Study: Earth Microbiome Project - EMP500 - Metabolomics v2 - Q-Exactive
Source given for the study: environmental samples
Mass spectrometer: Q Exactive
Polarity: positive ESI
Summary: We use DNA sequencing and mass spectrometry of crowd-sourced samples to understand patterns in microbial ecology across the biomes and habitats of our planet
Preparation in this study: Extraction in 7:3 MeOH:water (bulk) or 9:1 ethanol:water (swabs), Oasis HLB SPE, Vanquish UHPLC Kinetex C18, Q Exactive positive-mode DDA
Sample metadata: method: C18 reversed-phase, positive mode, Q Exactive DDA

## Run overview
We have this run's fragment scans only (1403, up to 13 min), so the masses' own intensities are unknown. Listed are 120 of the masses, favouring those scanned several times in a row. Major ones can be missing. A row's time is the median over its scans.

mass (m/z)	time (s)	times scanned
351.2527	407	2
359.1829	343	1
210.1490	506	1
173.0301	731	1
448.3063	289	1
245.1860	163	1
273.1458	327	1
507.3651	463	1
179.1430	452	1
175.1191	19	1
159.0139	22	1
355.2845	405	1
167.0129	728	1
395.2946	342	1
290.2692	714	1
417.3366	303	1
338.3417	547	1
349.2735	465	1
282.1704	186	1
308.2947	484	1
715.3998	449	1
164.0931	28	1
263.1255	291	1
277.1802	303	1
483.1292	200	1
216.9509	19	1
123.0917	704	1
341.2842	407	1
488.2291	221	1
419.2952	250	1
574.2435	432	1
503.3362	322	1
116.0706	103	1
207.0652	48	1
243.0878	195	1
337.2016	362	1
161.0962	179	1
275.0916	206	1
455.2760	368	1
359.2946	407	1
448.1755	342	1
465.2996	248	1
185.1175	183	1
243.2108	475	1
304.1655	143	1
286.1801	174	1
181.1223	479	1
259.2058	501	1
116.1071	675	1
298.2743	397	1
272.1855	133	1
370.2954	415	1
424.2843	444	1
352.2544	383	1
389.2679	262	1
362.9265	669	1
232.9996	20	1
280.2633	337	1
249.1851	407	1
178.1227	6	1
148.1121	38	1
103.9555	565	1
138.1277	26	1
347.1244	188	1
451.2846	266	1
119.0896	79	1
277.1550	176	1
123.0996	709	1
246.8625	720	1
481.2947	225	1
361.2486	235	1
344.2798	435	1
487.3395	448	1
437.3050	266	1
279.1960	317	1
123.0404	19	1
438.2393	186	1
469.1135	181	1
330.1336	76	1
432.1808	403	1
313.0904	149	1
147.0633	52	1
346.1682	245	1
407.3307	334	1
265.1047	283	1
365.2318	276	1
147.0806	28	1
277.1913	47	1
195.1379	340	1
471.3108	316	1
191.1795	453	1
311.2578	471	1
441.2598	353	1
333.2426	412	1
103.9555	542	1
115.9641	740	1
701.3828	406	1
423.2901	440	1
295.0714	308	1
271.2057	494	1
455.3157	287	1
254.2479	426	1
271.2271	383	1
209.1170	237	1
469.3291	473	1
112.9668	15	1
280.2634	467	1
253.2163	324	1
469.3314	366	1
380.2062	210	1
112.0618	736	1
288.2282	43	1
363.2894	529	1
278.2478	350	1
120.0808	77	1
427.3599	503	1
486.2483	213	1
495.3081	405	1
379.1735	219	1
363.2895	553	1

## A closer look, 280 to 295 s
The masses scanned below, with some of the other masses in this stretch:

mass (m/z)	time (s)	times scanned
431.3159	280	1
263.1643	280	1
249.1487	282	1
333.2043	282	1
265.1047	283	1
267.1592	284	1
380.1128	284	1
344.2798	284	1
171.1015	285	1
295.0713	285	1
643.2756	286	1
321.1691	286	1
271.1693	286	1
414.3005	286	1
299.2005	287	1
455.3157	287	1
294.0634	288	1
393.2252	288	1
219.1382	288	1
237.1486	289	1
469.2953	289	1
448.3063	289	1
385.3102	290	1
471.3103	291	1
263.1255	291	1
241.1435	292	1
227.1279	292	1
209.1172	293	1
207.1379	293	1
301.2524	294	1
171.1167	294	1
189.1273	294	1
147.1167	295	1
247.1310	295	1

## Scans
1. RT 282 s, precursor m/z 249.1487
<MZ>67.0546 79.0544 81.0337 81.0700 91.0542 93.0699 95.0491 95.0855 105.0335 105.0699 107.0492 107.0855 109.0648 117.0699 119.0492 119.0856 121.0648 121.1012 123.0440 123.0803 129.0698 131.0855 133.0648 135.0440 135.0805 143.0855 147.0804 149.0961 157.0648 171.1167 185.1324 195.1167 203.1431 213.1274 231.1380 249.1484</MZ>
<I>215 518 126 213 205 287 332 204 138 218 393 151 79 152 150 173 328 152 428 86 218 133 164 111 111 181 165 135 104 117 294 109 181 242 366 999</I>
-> Ion formula C15H21O3+; adduct and structure open. Estimated probability 1.00.
Peak formulas, by exact mass: 67.0546 = C5H7+ loss of C10H14O3; 79.0544 = C6H7+ loss of C9H14O3; 81.0337 = C5H5O+ loss of C10H16O2; 81.0700 = C6H9+ loss of C9H12O3; 91.0542 = C7H7+ loss of C8H14O3; 93.0699 = C7H9+ loss of C8H12O3; 95.0491 = C6H7O+ loss of C9H14O2; 95.0855 = C7H11+ loss of C8H10O3; 105.0335 = C7H5O+ loss of C8H16O2; 105.0699 = C8H9+ loss of C7H12O3; 107.0492 = C7H7O+ loss of C8H14O2; 107.0855 = C8H11+ loss of C7H10O3; 109.0648 = C7H9O+ loss of C8H12O2; 117.0699 = C9H9+ loss of C6H12O3; 119.0492 = C8H7O+ loss of C7H14O2; 119.0856 = C9H11+ loss of C6H10O3; 121.0648 = C8H9O+ loss of C7H12O2; 123.0440 = C7H7O2+ loss of C8H14O; 123.0803 = C8H11O+ loss of C7H10O2; 129.0698 = C10H9+ loss of C5H12O3; 133.0648 = C9H9O+ loss of C6H12O2; 135.0440 = C8H7O2+ loss of C7H14O; 135.0805 = C9H11O+ loss of C6H10O2; 143.0855 = C11H11+ loss of C4H10O3; 147.0804 = C10H11O+ loss of C5H10O2; 149.0961 = C10H13O+ loss of C5H8O2; 171.1167 = C13H15+ loss of C2H6O3; 185.1324 = C14H17+ loss of CH2O2 + H2O; 195.1167 = C15H15+ loss of 3 H2O; 203.1431 = C14H19O+ loss of CH2O2; 213.1274 = C15H17O+ loss of 2 H2O; 231.1380 = C15H19O2+ loss of H2O; 249.1484 = C15H21O3+ precursor

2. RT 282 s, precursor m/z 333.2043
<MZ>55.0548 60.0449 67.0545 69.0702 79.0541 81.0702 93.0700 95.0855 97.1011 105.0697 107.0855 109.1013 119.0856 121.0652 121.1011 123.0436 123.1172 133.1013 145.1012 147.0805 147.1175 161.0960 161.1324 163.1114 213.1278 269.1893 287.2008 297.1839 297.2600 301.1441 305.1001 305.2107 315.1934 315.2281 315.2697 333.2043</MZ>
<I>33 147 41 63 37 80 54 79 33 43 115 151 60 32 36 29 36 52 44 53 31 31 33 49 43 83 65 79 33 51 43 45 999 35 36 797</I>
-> Best ion formula, uncertain: C18H30NaO4+. This scan alone may not settle the call. Estimated probability 0.83.
Peak formulas, by exact mass: 67.0545 = C5H7+; 69.0702 = C5H9+; 81.0702 = C6H9+; 93.0700 = C7H9+; 95.0855 = C7H11+; 105.0697 = C8H9+; 107.0855 = C8H11+; 109.1013 = C8H13+; 119.0856 = C9H11+; 147.0805 = C10H11O+; 163.1114 = C11H15O+ loss of C7H15NaO3; 213.1278 = C15H17O+; 315.1934 = C18H28NaO3+ loss of H2O; 333.2043 = C18H30NaO4+ precursor

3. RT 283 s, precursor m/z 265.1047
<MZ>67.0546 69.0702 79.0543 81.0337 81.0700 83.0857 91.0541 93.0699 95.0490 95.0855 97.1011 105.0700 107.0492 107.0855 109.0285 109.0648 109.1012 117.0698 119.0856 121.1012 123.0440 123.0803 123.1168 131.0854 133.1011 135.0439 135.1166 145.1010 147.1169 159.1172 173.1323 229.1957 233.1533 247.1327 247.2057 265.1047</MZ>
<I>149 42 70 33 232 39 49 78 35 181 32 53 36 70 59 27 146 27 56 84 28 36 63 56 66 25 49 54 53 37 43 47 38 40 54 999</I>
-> Likely formula C12H18O5 ([M+Na]+, ion C12H18NaO5+). This scan alone may not settle the call. Estimated probability 0.72.
Peak formulas, by exact mass: 67.0546 = C5H7+ loss of C7H11NaO5; 69.0702 = C5H9+ loss of C7H9NaO5; 79.0543 = C6H7+ loss of C6H11NaO5; 81.0337 = C5H5O+ loss of C7H13NaO4; 81.0700 = C6H9+ loss of C6H9NaO5; 83.0857 = C6H11+ loss of C6H7NaO5; 91.0541 = C7H7+ loss of C5H11NaO5; 93.0699 = C7H9+ loss of C5H9NaO5; 95.0490 = C6H7O+ loss of C6H11NaO4; 95.0855 = C7H11+ loss of C5H7NaO5; 97.1011 = C7H13+ loss of C5H5NaO5; 105.0700 = C8H9+ loss of C4H9NaO5; 107.0492 = C7H7O+ loss of C5H11NaO4; 107.0855 = C8H11+ loss of C4H7NaO5; 109.0285 = C6H5O2+ loss of C6H13NaO3; 109.0648 = C7H9O+ loss of C5H9NaO4; 109.1012 = C8H13+ loss of C4H5NaO5; 117.0698 = C9H9+; 119.0856 = C9H11+ loss of C3H7NaO5; 123.0440 = C7H7O2+ loss of C5H11NaO3; 123.0803 = C8H11O+ loss of C4H7NaO4; 123.1168 = C9H15+ loss of C3H3NaO5; 135.0439 = C8H7O2+; 265.1047 = C12H18NaO5+ precursor

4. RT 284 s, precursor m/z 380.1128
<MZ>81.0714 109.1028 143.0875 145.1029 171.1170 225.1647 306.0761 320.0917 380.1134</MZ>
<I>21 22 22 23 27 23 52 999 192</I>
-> Best ion formula, uncertain: C21H18NO6+. Estimated probability 0.79.
Peak formulas, by exact mass: 306.0761 = C18H12NO4+ loss of C3H6O2; 320.0917 = C19H14NO4+ loss of C2H4O2; 380.1134 = C21H18NO6+ precursor

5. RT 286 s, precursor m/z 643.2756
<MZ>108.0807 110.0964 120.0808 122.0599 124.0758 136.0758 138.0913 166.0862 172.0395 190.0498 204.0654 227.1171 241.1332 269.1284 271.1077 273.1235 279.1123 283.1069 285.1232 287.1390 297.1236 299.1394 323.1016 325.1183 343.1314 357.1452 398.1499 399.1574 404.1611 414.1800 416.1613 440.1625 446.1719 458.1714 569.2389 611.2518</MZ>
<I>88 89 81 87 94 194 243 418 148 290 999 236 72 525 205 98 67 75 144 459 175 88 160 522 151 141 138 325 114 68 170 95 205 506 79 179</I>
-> Tentative: Ep-PxB-6 (C35H38N4O8, [M+H]+), c1(CCO)c(Cc2[nH]c3c(c2C)C(=O)C(C(=O)OC)C3c2[nH]c(C=C3NC(=O)C(C=C)=C3C)c(C)c2CCC(=O)O)[nH]c(C=O)c1C, or a close isomer.
Peak formulas, by exact mass: 136.0758 = C8H10NO+; 138.0913 = C8H12NO+; 166.0862 = C9H12NO2+; 172.0395 = C10H6NO2+; 190.0498 = C10H8NO3+; 204.0654 = C11H10NO3+; 227.1171 = C14H15N2O+; 269.1284 = C16H17N2O2+; 271.1077 = C15H15N2O3+; 273.1235 = C15H17N2O3+; 279.1123 = C17H15N2O2+; 283.1069 = C16H15N2O3+; 285.1232 = C16H17N2O3+; 287.1390 = C16H19N2O3+; 297.1236 = C17H17N2O3+; 299.1394 = C17H19N2O3+; 325.1183 = C18H17N2O4+; 357.1452 = C19H21N2O5+; 398.1499 = C24H20N3O3+; 399.1574 = C24H21N3O3+•; 404.1611 = C23H22N3O4+; 416.1613 = C24H22N3O4+; 446.1719 = C25H24N3O5+ loss of C10H15NO3; 458.1714 = C26H24N3O5+ loss of C9H15NO3; 569.2389 = C32H33N4O6+ loss of C3H6O2; 611.2518 = C34H35N4O7+ loss of CH4O

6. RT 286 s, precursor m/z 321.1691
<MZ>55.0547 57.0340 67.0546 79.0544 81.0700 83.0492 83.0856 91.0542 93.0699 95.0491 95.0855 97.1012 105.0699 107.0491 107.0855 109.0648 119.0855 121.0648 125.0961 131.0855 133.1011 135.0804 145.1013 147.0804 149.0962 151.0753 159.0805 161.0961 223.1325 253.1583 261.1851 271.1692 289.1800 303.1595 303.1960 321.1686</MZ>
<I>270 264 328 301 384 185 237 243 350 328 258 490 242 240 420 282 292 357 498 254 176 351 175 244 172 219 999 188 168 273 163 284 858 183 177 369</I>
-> Best ion formula, uncertain: C18H25O5+. This ion alone may not settle the call. Estimated probability 0.80.
Peak formulas, by exact mass: 55.0547 = C4H7+; 57.0340 = C3H5O+; 67.0546 = C5H7+; 79.0544 = C6H7+; 81.0700 = C6H9+; 83.0492 = C5H7O+; 83.0856 = C6H11+; 91.0542 = C7H7+; 93.0699 = C7H9+; 95.0491 = C6H7O+; 95.0855 = C7H11+; 97.1012 = C7H13+; 105.0699 = C8H9+; 107.0491 = C7H7O+; 107.0855 = C8H11+; 109.0648 = C7H9O+; 119.0855 = C9H11+; 121.0648 = C8H9O+; 125.0961 = C8H13O+ loss of C10H12O4; 135.0804 = C9H11O+ loss of C9H14O4; 147.0804 = C10H11O+ loss of C8H14O4; 149.0962 = C10H13O+ loss of C8H12O4; 151.0753 = C9H11O2+ loss of C9H14O3; 159.0805 = C11H11O+ loss of C7H14O4; 161.0961 = C11H13O+ loss of C7H12O4; 223.1325 = C13H19O3+ loss of C5H6O2; 303.1595 = C18H23O4+ loss of H2O; 321.1686 = C18H25O5+ precursor

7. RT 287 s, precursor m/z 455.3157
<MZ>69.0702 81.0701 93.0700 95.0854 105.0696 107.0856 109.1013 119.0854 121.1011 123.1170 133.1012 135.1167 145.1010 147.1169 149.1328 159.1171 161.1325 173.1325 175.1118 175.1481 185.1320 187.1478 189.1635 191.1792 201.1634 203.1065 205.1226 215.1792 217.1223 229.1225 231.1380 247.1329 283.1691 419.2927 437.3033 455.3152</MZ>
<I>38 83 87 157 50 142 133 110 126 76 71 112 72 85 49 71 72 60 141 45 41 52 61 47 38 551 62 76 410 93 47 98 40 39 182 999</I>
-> Ion formula C29H43O4+; adduct and structure open. Estimated probability 0.99.
Peak formulas, by exact mass: 69.0702 = C5H9+; 81.0701 = C6H9+; 93.0700 = C7H9+; 95.0854 = C7H11+; 105.0696 = C8H9+; 107.0856 = C8H11+; 109.1013 = C8H13+; 119.0854 = C9H11+; 123.1170 = C9H15+; 149.1328 = C11H17+; 159.1171 = C12H15+; 161.1325 = C12H17+; 173.1325 = C13H17+; 175.1118 = C12H15O+; 175.1481 = C13H19+; 185.1320 = C14H17+; 187.1478 = C14H19+; 189.1635 = C14H21+; 191.1792 = C14H23+; 201.1634 = C15H21+; 203.1065 = C13H15O2+; 205.1226 = C13H17O2+; 215.1792 = C16H23+; 217.1223 = C14H17O2+; 229.1225 = C15H17O2+; 231.1380 = C15H19O2+; 247.1329 = C15H19O3+; 283.1691 = C19H23O2+ loss of C10H20O2; 455.3152 = C29H43O4+ precursor

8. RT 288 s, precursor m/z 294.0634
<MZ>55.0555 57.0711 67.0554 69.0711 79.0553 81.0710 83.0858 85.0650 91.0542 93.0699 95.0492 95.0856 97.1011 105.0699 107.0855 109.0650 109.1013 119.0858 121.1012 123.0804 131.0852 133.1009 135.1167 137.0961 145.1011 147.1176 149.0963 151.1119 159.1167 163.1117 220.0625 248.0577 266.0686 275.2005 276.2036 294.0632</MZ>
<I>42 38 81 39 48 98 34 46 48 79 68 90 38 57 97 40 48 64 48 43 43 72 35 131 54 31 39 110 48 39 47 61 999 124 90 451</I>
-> Losses from the precursor: CO to 266.0686. By mass alone: 137.0961 C9H13O+, 119.0858 C9H11+, 107.0855 C8H11+, 105.0699 C8H9+, 95.0856 C7H11+, 95.0492 C6H7O+, 93.0699 C7H9+.

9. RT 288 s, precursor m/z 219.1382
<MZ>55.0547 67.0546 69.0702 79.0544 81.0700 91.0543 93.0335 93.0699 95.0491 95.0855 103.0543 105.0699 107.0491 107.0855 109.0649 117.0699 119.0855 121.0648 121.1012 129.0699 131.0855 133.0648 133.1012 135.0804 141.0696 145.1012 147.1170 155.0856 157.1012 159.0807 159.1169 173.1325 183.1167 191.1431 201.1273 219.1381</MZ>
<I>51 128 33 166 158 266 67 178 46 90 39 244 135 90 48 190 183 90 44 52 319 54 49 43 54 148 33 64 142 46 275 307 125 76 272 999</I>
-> Ion formula C14H19O2+; adduct and structure open. Estimated probability 1.00.
Peak formulas, by exact mass: 55.0547 = C4H7+ loss of C10H12O2; 67.0546 = C5H7+ loss of C9H12O2; 69.0702 = C5H9+ loss of C9H10O2; 79.0544 = C6H7+ loss of C8H12O2; 81.0700 = C6H9+ loss of C8H10O2; 91.0543 = C7H7+ loss of C7H12O2; 93.0335 = C6H5O+ loss of C8H14O; 93.0699 = C7H9+ loss of C7H10O2; 95.0491 = C6H7O+ loss of C8H12O; 95.0855 = C7H11+ loss of C7H8O2; 103.0543 = C8H7+ loss of C6H12O2; 105.0699 = C8H9+ loss of C6H10O2; 107.0491 = C7H7O+ loss of C7H12O; 107.0855 = C8H11+ loss of C6H8O2; 109.0649 = C7H9O+ loss of C7H10O; 117.0699 = C9H9+ loss of C5H10O2; 119.0855 = C9H11+ loss of C5H8O2; 121.0648 = C8H9O+ loss of C6H10O; 129.0699 = C10H9+ loss of C4H10O2; 133.0648 = C9H9O+ loss of C5H10O; 135.0804 = C9H11O+ loss of C5H8O; 141.0696 = C11H9+; 155.0856 = C12H11+; 157.1012 = C12H13+ loss of C2H6O2; 159.0807 = C11H11O+ loss of C3H8O; 159.1169 = C12H15+ loss of C2H4O2; 173.1325 = C13H17+ loss of CH2O2; 183.1167 = C14H15+ loss of 2 H2O; 191.1431 = C13H19O+ loss of CO; 201.1273 = C14H17O+ loss of H2O; 219.1381 = C14H19O2+ precursor

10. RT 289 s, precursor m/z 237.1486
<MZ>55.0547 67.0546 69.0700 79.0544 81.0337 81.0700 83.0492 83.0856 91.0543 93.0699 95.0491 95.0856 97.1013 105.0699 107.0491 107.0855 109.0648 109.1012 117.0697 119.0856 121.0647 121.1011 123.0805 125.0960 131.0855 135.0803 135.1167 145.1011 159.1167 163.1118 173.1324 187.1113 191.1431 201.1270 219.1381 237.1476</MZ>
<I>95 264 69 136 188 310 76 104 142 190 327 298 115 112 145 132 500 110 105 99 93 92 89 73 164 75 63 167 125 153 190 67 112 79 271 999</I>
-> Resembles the [M+H-H2O]+ spectrum of FA 18:3;O2 (m/z 293.2111); the precursor differs by -C4H8. Ion formula C14H21O3+. The scaffold is a hypothesis.
Peak formulas, by exact mass: 55.0547 = C4H7+ loss of C10H14O3; 67.0546 = C5H7+ loss of C9H14O3; 69.0700 = C5H9+ loss of C9H12O3; 79.0544 = C6H7+ loss of C8H14O3; 81.0337 = C5H5O+ loss of C9H16O2; 81.0700 = C6H9+ loss of C8H12O3; 83.0492 = C5H7O+ loss of C9H14O2; 83.0856 = C6H11+ loss of C8H10O3; 91.0543 = C7H7+ loss of C7H14O3; 93.0699 = C7H9+ loss of C7H12O3; 95.0491 = C6H7O+ loss of C8H14O2; 95.0856 = C7H11+ loss of C7H10O3; 97.1013 = C7H13+ loss of C7H8O3; 105.0699 = C8H9+ loss of C6H12O3; 107.0491 = C7H7O+ loss of C7H14O2; 107.0855 = C8H11+ loss of C6H10O3; 109.0648 = C7H9O+ loss of C7H12O2; 109.1012 = C8H13+ loss of C6H8O3; 117.0697 = C9H9+ loss of C5H12O3; 119.0856 = C9H11+ loss of C5H10O3; 121.0647 = C8H9O+ loss of C6H12O2; 123.0805 = C8H11O+ loss of C6H10O2; 125.0960 = C8H13O+ loss of C6H8O2; 135.0803 = C9H11O+ loss of C5H10O2; 159.1167 = C12H15+ loss of C2H6O3; 163.1118 = C11H15O+ loss of C3H6O2; 219.1381 = C14H19O2+ loss of H2O; 237.1476 = C14H21O3+ precursor

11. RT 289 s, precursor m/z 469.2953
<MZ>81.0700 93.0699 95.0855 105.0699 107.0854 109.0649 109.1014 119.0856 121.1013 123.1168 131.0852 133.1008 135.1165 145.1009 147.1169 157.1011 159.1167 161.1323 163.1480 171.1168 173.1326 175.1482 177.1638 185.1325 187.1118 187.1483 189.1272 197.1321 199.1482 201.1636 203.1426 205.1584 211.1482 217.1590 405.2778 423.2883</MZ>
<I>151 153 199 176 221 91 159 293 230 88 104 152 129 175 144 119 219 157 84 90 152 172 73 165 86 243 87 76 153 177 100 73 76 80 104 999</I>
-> Ion formula C29H41O5+; adduct and structure open. Estimated probability 0.98.
Peak formulas, by exact mass: 81.0700 = C6H9+; 93.0699 = C7H9+; 95.0855 = C7H11+; 105.0699 = C8H9+; 107.0854 = C8H11+; 109.0649 = C7H9O+; 109.1014 = C8H13+; 119.0856 = C9H11+; 123.1168 = C9H15+; 157.1011 = C12H13+; 159.1167 = C12H15+; 161.1323 = C12H17+; 163.1480 = C12H19+; 171.1168 = C13H15+; 173.1326 = C13H17+; 175.1482 = C13H19+; 177.1638 = C13H21+; 185.1325 = C14H17+; 187.1118 = C13H15O+; 187.1483 = C14H19+; 189.1272 = C13H17O+; 197.1321 = C15H17+; 199.1482 = C15H19+; 201.1636 = C15H21+; 203.1426 = C14H19O+; 205.1584 = C14H21O+; 211.1482 = C16H19+; 217.1590 = C15H21O+; 405.2778 = C28H37O2+ loss of CH2O2 + H2O; 423.2883 = C28H39O3+ loss of CH2O2

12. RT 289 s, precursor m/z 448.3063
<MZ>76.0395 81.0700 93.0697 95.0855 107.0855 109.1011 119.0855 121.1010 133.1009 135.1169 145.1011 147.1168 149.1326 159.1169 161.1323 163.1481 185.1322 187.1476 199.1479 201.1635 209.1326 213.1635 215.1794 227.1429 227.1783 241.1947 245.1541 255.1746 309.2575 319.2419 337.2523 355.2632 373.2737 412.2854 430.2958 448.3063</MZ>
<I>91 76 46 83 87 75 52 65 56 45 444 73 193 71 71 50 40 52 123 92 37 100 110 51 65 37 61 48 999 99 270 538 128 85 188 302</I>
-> Ion formula C26H42NO5+; adduct and structure open. Estimated probability 1.00.
Peak formulas, by exact mass: 76.0395 = C2H6NO2+; 81.0700 = C6H9+; 93.0697 = C7H9+; 95.0855 = C7H11+; 107.0855 = C8H11+; 109.1011 = C8H13+; 119.0855 = C9H11+; 149.1326 = C11H17+; 159.1169 = C12H15+; 161.1323 = C12H17+; 163.1481 = C12H19+; 185.1322 = C14H17+; 187.1476 = C14H19+; 199.1479 = C15H19+; 201.1635 = C15H21+; 213.1635 = C16H21+; 215.1794 = C16H23+; 227.1429 = C16H19O+; 245.1541 = C16H21O2+; 255.1746 = C18H23O+ loss of C8H19NO4; 309.2575 = C23H33+ loss of C3H9NO5; 319.2419 = C24H31+; 337.2523 = C24H33O+; 355.2632 = C24H35O2+ loss of C2H7NO3; 373.2737 = C24H37O3+ loss of C2H5NO2; 412.2854 = C26H38NO3+ loss of 2 H2O; 430.2958 = C26H40NO4+ loss of H2O; 448.3063 = C26H42NO5+ precursor

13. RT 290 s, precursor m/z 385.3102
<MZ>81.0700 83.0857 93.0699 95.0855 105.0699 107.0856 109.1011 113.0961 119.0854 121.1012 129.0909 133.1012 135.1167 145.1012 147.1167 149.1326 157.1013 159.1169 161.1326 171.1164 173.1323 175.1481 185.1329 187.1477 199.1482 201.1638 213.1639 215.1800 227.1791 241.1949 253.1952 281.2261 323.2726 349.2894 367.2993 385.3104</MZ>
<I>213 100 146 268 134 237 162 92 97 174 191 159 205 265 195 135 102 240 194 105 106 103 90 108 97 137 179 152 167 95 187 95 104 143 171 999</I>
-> Ion formula C26H41O2+; adduct and structure open. Estimated probability 1.00. Likely class: Steroids and steroid derivatives.
Peak formulas, by exact mass: 81.0700 = C6H9+; 83.0857 = C6H11+; 93.0699 = C7H9+; 95.0855 = C7H11+; 105.0699 = C8H9+; 107.0856 = C8H11+; 109.1011 = C8H13+; 113.0961 = C7H13O+; 119.0854 = C9H11+; 129.0909 = C7H13O2+; 149.1326 = C11H17+; 157.1013 = C12H13+; 159.1169 = C12H15+; 161.1326 = C12H17+; 171.1164 = C13H15+; 173.1323 = C13H17+; 175.1481 = C13H19+; 185.1329 = C14H17+; 187.1477 = C14H19+ loss of C12H22O2; 199.1482 = C15H19+ loss of C11H22O2; 201.1638 = C15H21+ loss of C11H20O2; 213.1639 = C16H21+ loss of C10H20O2; 215.1800 = C16H23+ loss of C10H18O2; 227.1791 = C17H23+ loss of C9H18O2; 241.1949 = C18H25+ loss of C8H16O2; 253.1952 = C19H25+ loss of C7H16O2; 281.2261 = C21H29+ loss of C5H12O2; 323.2726 = C24H35+ loss of C2H6O2; 349.2894 = C26H37+ loss of 2 H2O; 367.2993 = C26H39O+ loss of H2O; 385.3104 = C26H41O2+ precursor

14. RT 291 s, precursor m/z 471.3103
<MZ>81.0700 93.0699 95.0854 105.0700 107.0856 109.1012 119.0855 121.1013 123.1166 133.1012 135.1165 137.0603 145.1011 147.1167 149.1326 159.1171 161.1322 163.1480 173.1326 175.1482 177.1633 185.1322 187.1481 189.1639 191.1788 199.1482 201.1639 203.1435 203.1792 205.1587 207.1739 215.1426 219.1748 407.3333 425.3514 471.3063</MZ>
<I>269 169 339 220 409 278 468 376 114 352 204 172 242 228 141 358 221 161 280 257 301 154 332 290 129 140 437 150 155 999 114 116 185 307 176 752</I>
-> Formula candidates: C29H43O5+ 0.86. If C29H43O5+: assigned ions: 219.1748 C15H23O+, 215.1426 C15H19O+, 207.1739 C14H23O+, 205.1587 C14H21O+, 203.1792 C15H23+, 203.1435 C14H19O+, 201.1639 C15H21+, 199.1482 C15H19+, 191.1788 C14H23+, 189.1639 C14H21+, 187.1481 C14H19+, 185.1322 C14H17+, 177.1633 C13H21+, 175.1482 C13H19+, 173.1326 C13H17+, 163.1480 C12H19+, 161.1322 C12H17+, 159.1171 C12H15+, 149.1326 C11H17+, 137.0603 C8H9O2+, 123.1166 C9H15+, 119.0855 C9H11+, 109.1012 C8H13+, 107.0856 C8H11+, 105.0700 C8H9+, 95.0854 C7H11+, 93.0699 C7H9+, 81.0700 C6H9+.

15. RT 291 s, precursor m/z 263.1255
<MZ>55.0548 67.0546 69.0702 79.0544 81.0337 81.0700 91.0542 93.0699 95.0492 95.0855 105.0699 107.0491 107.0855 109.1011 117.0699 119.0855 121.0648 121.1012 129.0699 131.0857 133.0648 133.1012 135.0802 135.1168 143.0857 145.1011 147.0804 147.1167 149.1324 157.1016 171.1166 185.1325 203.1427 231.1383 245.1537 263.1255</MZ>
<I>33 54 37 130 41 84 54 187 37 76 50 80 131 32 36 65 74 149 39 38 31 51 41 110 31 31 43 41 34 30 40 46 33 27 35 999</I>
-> Likely formula C13H20O4 ([M+Na]+, ion C13H20NaO4+). This scan alone may not settle the call. Estimated probability 0.84.
Peak formulas, by exact mass: 55.0548 = C4H7+; 67.0546 = C5H7+ loss of C8H13NaO4; 69.0702 = C5H9+ loss of C8H11NaO4; 79.0544 = C6H7+ loss of C7H13NaO4; 81.0337 = C5H5O+ loss of C8H15NaO3; 81.0700 = C6H9+ loss of C7H11NaO4; 91.0542 = C7H7+ loss of C6H13NaO4; 93.0699 = C7H9+ loss of C6H11NaO4; 95.0492 = C6H7O+ loss of C7H13NaO3; 95.0855 = C7H11+ loss of C6H9NaO4; 105.0699 = C8H9+ loss of C5H11NaO4; 107.0491 = C7H7O+ loss of C6H13NaO3; 107.0855 = C8H11+ loss of C5H9NaO4; 109.1011 = C8H13+ loss of C5H7NaO4; 117.0699 = C9H9+; 119.0855 = C9H11+ loss of C4H9NaO4; 121.0648 = C8H9O+ loss of C5H11NaO3; 129.0699 = C10H9+; 133.0648 = C9H9O+; 135.0802 = C9H11O+ loss of C4H9NaO3; 143.0857 = C11H11+; 147.0804 = C10H11O+; 149.1324 = C11H17+ loss of C2H3NaO4; 157.1016 = C12H13+; 171.1166 = C13H15+; 263.1255 = C13H20NaO4+ precursor

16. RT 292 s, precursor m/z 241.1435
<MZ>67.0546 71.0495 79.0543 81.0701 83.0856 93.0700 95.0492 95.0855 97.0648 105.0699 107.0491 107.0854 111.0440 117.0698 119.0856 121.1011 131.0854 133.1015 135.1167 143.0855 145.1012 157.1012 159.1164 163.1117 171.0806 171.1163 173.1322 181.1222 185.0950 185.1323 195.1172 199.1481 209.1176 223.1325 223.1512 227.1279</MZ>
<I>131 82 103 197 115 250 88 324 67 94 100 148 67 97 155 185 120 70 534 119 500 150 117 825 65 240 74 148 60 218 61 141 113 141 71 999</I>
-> Appears at about the same time as scan 15, and together they fit one molecule, C13H20O4, as [M+Na]+ there and [M+H]+ here. The ion is then C13H21O4+.
Peak formulas, by exact mass: 67.0546 = C5H7+ loss of C8H14O4; 71.0495 = C4H7O+ loss of C9H14O3; 79.0543 = C6H7+ loss of C7H14O4; 81.0701 = C6H9+ loss of C7H12O4; 83.0856 = C6H11+ loss of C7H10O4; 93.0700 = C7H9+ loss of C6H12O4; 95.0492 = C6H7O+ loss of C7H14O3; 95.0855 = C7H11+ loss of C6H10O4; 97.0648 = C6H9O+ loss of C7H12O3; 105.0699 = C8H9+ loss of C5H12O4; 107.0491 = C7H7O+ loss of C6H14O3; 107.0854 = C8H11+ loss of C5H10O4; 111.0440 = C6H7O2+ loss of C7H14O2; 117.0698 = C9H9+; 119.0856 = C9H11+ loss of C4H10O4; 143.0855 = C11H11+; 157.1012 = C12H13+; 159.1164 = C12H15+; 163.1117 = C11H15O+ loss of C2H6O3; 171.0806 = C12H11O+; 181.1222 = C11H17O2+ loss of C2H4O2; 209.1176 = C12H17O3+ loss of CH4O; 223.1325 = C13H19O3+ loss of H2O; 227.1279 = C12H19O4+ loss of CH2

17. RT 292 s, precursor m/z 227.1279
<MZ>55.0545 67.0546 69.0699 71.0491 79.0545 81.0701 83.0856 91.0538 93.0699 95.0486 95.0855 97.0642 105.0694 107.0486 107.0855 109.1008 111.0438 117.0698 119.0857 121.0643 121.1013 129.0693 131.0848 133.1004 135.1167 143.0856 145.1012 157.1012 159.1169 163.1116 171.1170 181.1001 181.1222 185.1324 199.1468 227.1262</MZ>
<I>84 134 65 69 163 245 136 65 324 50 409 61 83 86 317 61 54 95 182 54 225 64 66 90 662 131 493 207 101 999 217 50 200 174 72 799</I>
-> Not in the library, but it fragments like Dodecanedioic acid (O=C(O)CCCCCCCCCCC(=O)O) offset by -4.0313 = -H4. Likely C12H18O4, observed as [M+H]+. The scaffold is a hypothesis.
Peak formulas, by exact mass: 55.0545 = C4H7+ loss of C8H12O4; 67.0546 = C5H7+ loss of C7H12O4; 69.0699 = C5H9+ loss of C7H10O4; 71.0491 = C4H7O+ loss of C8H12O3; 79.0545 = C6H7+ loss of C6H12O4; 81.0701 = C6H9+ loss of C6H10O4; 83.0856 = C6H11+ loss of C6H8O4; 91.0538 = C7H7+ loss of C5H12O4; 93.0699 = C7H9+ loss of C5H10O4; 95.0486 = C6H7O+ loss of C6H12O3; 95.0855 = C7H11+ loss of C5H8O4; 97.0642 = C6H9O+ loss of C6H10O3; 105.0694 = C8H9+ loss of C4H10O4; 107.0486 = C7H7O+ loss of C5H12O3; 107.0855 = C8H11+ loss of C4H8O4; 109.1008 = C8H13+ loss of C4H6O4; 111.0438 = C6H7O2+ loss of C6H12O2; 117.0698 = C9H9+; 119.0857 = C9H11+ loss of C3H8O4; 121.0643 = C8H9O+ loss of C4H10O3; 129.0693 = C10H9+; 163.1116 = C11H15O+ loss of CH2O2 + H2O; 181.1222 = C11H17O2+ loss of CH2O2; 227.1262 = C12H19O4+ precursor

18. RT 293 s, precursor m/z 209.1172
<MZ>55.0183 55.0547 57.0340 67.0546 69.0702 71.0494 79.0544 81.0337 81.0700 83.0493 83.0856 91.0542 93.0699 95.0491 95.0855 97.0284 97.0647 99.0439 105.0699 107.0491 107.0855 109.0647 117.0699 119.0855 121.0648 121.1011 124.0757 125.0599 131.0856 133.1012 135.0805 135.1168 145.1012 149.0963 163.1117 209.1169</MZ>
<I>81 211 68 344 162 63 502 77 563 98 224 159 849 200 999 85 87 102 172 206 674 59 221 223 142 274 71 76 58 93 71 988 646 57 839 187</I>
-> Appears at about the same time as scan 17, and together they fit one molecule, C12H18O4, as [M+H]+ there and [M+H-H2O]+ here. That would make the ion C12H17O3+.
Peak formulas, by exact mass: 55.0183 = C3H3O+ loss of C9H14O2; 55.0547 = C4H7+ loss of C8H10O3; 67.0546 = C5H7+ loss of C7H10O3; 69.0702 = C5H9+ loss of C7H8O3; 71.0494 = C4H7O+ loss of C8H10O2; 79.0544 = C6H7+ loss of C6H10O3; 81.0337 = C5H5O+ loss of C7H12O2; 81.0700 = C6H9+ loss of C6H8O3; 83.0493 = C5H7O+ loss of C7H10O2; 91.0542 = C7H7+ loss of C5H10O3; 93.0699 = C7H9+ loss of C5H8O3; 95.0491 = C6H7O+ loss of C6H10O2; 95.0855 = C7H11+ loss of C5H6O3; 97.0284 = C5H5O2+ loss of C7H12O; 97.0647 = C6H9O+ loss of C6H8O2; 105.0699 = C8H9+ loss of C4H8O3; 107.0491 = C7H7O+ loss of C5H10O2; 107.0855 = C8H11+ loss of C4H6O3; 109.0647 = C7H9O+ loss of C5H8O2; 117.0699 = C9H9+ loss of C3H8O3; 119.0855 = C9H11+ loss of C3H6O3; 121.0648 = C8H9O+ loss of C4H8O2; 125.0599 = C7H9O2+ loss of C5H8O; 135.0805 = C9H11O+ loss of C3H6O2; 149.0963 = C10H13O+ loss of C2H4O2; 163.1117 = C11H15O+ loss of CH2O2; 209.1169 = C12H17O3+ precursor

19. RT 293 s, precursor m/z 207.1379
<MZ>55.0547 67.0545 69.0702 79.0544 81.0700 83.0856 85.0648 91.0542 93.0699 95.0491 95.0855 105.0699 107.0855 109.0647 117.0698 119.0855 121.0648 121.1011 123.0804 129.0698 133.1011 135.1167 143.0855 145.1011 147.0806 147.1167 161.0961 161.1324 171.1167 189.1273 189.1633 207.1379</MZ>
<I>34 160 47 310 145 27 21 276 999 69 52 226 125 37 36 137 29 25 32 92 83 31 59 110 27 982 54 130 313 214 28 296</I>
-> Ion formula C13H19O2+; adduct and structure open. Estimated probability 1.00.
Peak formulas, by exact mass: 67.0545 = C5H7+ loss of C8H12O2; 69.0702 = C5H9+ loss of C8H10O2; 79.0544 = C6H7+ loss of C7H12O2; 81.0700 = C6H9+ loss of C7H10O2; 91.0542 = C7H7+ loss of C6H12O2; 93.0699 = C7H9+ loss of C6H10O2; 95.0491 = C6H7O+ loss of C7H12O; 95.0855 = C7H11+ loss of C6H8O2; 105.0699 = C8H9+ loss of C5H10O2; 107.0855 = C8H11+ loss of C5H8O2; 119.0855 = C9H11+ loss of C4H8O2; 129.0698 = C10H9+; 143.0855 = C11H11+; 161.0961 = C11H13O+ loss of C2H6O; 161.1324 = C12H17+ loss of CH2O2; 171.1167 = C13H15+ loss of 2 H2O; 189.1273 = C13H17O+ loss of H2O; 207.1379 = C13H19O2+ precursor

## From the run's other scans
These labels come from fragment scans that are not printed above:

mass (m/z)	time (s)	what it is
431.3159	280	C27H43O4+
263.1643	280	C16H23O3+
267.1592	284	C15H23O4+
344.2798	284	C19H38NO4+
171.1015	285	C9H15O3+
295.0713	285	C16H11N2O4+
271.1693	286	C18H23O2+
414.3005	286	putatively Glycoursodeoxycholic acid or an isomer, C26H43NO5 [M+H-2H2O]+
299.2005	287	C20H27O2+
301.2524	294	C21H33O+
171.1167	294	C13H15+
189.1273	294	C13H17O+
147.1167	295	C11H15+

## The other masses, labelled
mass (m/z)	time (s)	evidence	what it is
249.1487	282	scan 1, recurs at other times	C15H21O3+ (perhaps background, or a peak's tail)
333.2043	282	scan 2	tentatively C18H30NaO4+
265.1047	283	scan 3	probably C12H18O5 [M+Na]+
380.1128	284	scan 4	tentatively C21H18NO6+
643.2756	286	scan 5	tentatively Ep-PxB-6 or an isomer, C35H38N4O8 [M+H]+
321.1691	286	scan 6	tentatively C18H25O5+
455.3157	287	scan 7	C29H43O4+
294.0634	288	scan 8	no label
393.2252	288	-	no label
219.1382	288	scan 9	C14H19O2+
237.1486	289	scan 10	C14H21O3+
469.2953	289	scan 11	C29H41O5+
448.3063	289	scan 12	C26H42NO5+
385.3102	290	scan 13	C26H41O2+
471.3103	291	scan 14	no label
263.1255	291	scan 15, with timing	probably [M+Na]+ of the molecule that gives 241.1435 (C13H20O4)
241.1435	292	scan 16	probably C13H20O4 [M+H]+
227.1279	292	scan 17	probably C12H18O4 [M+H]+
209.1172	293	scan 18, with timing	probably [M+H-H2O]+ of the molecule that gives 227.1279 (C12H18O4)
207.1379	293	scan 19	C13H19O2+
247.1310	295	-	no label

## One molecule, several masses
- At 292 s, 2 masses probably come from one molecule, C13H20O4: 241.1435 [M+H]+ and 263.1255 [M+Na]+.
- At 292 s, 2 masses probably come from one molecule, C12H18O4: 227.1279 [M+H]+ and 209.1172 [M+H-H2O]+.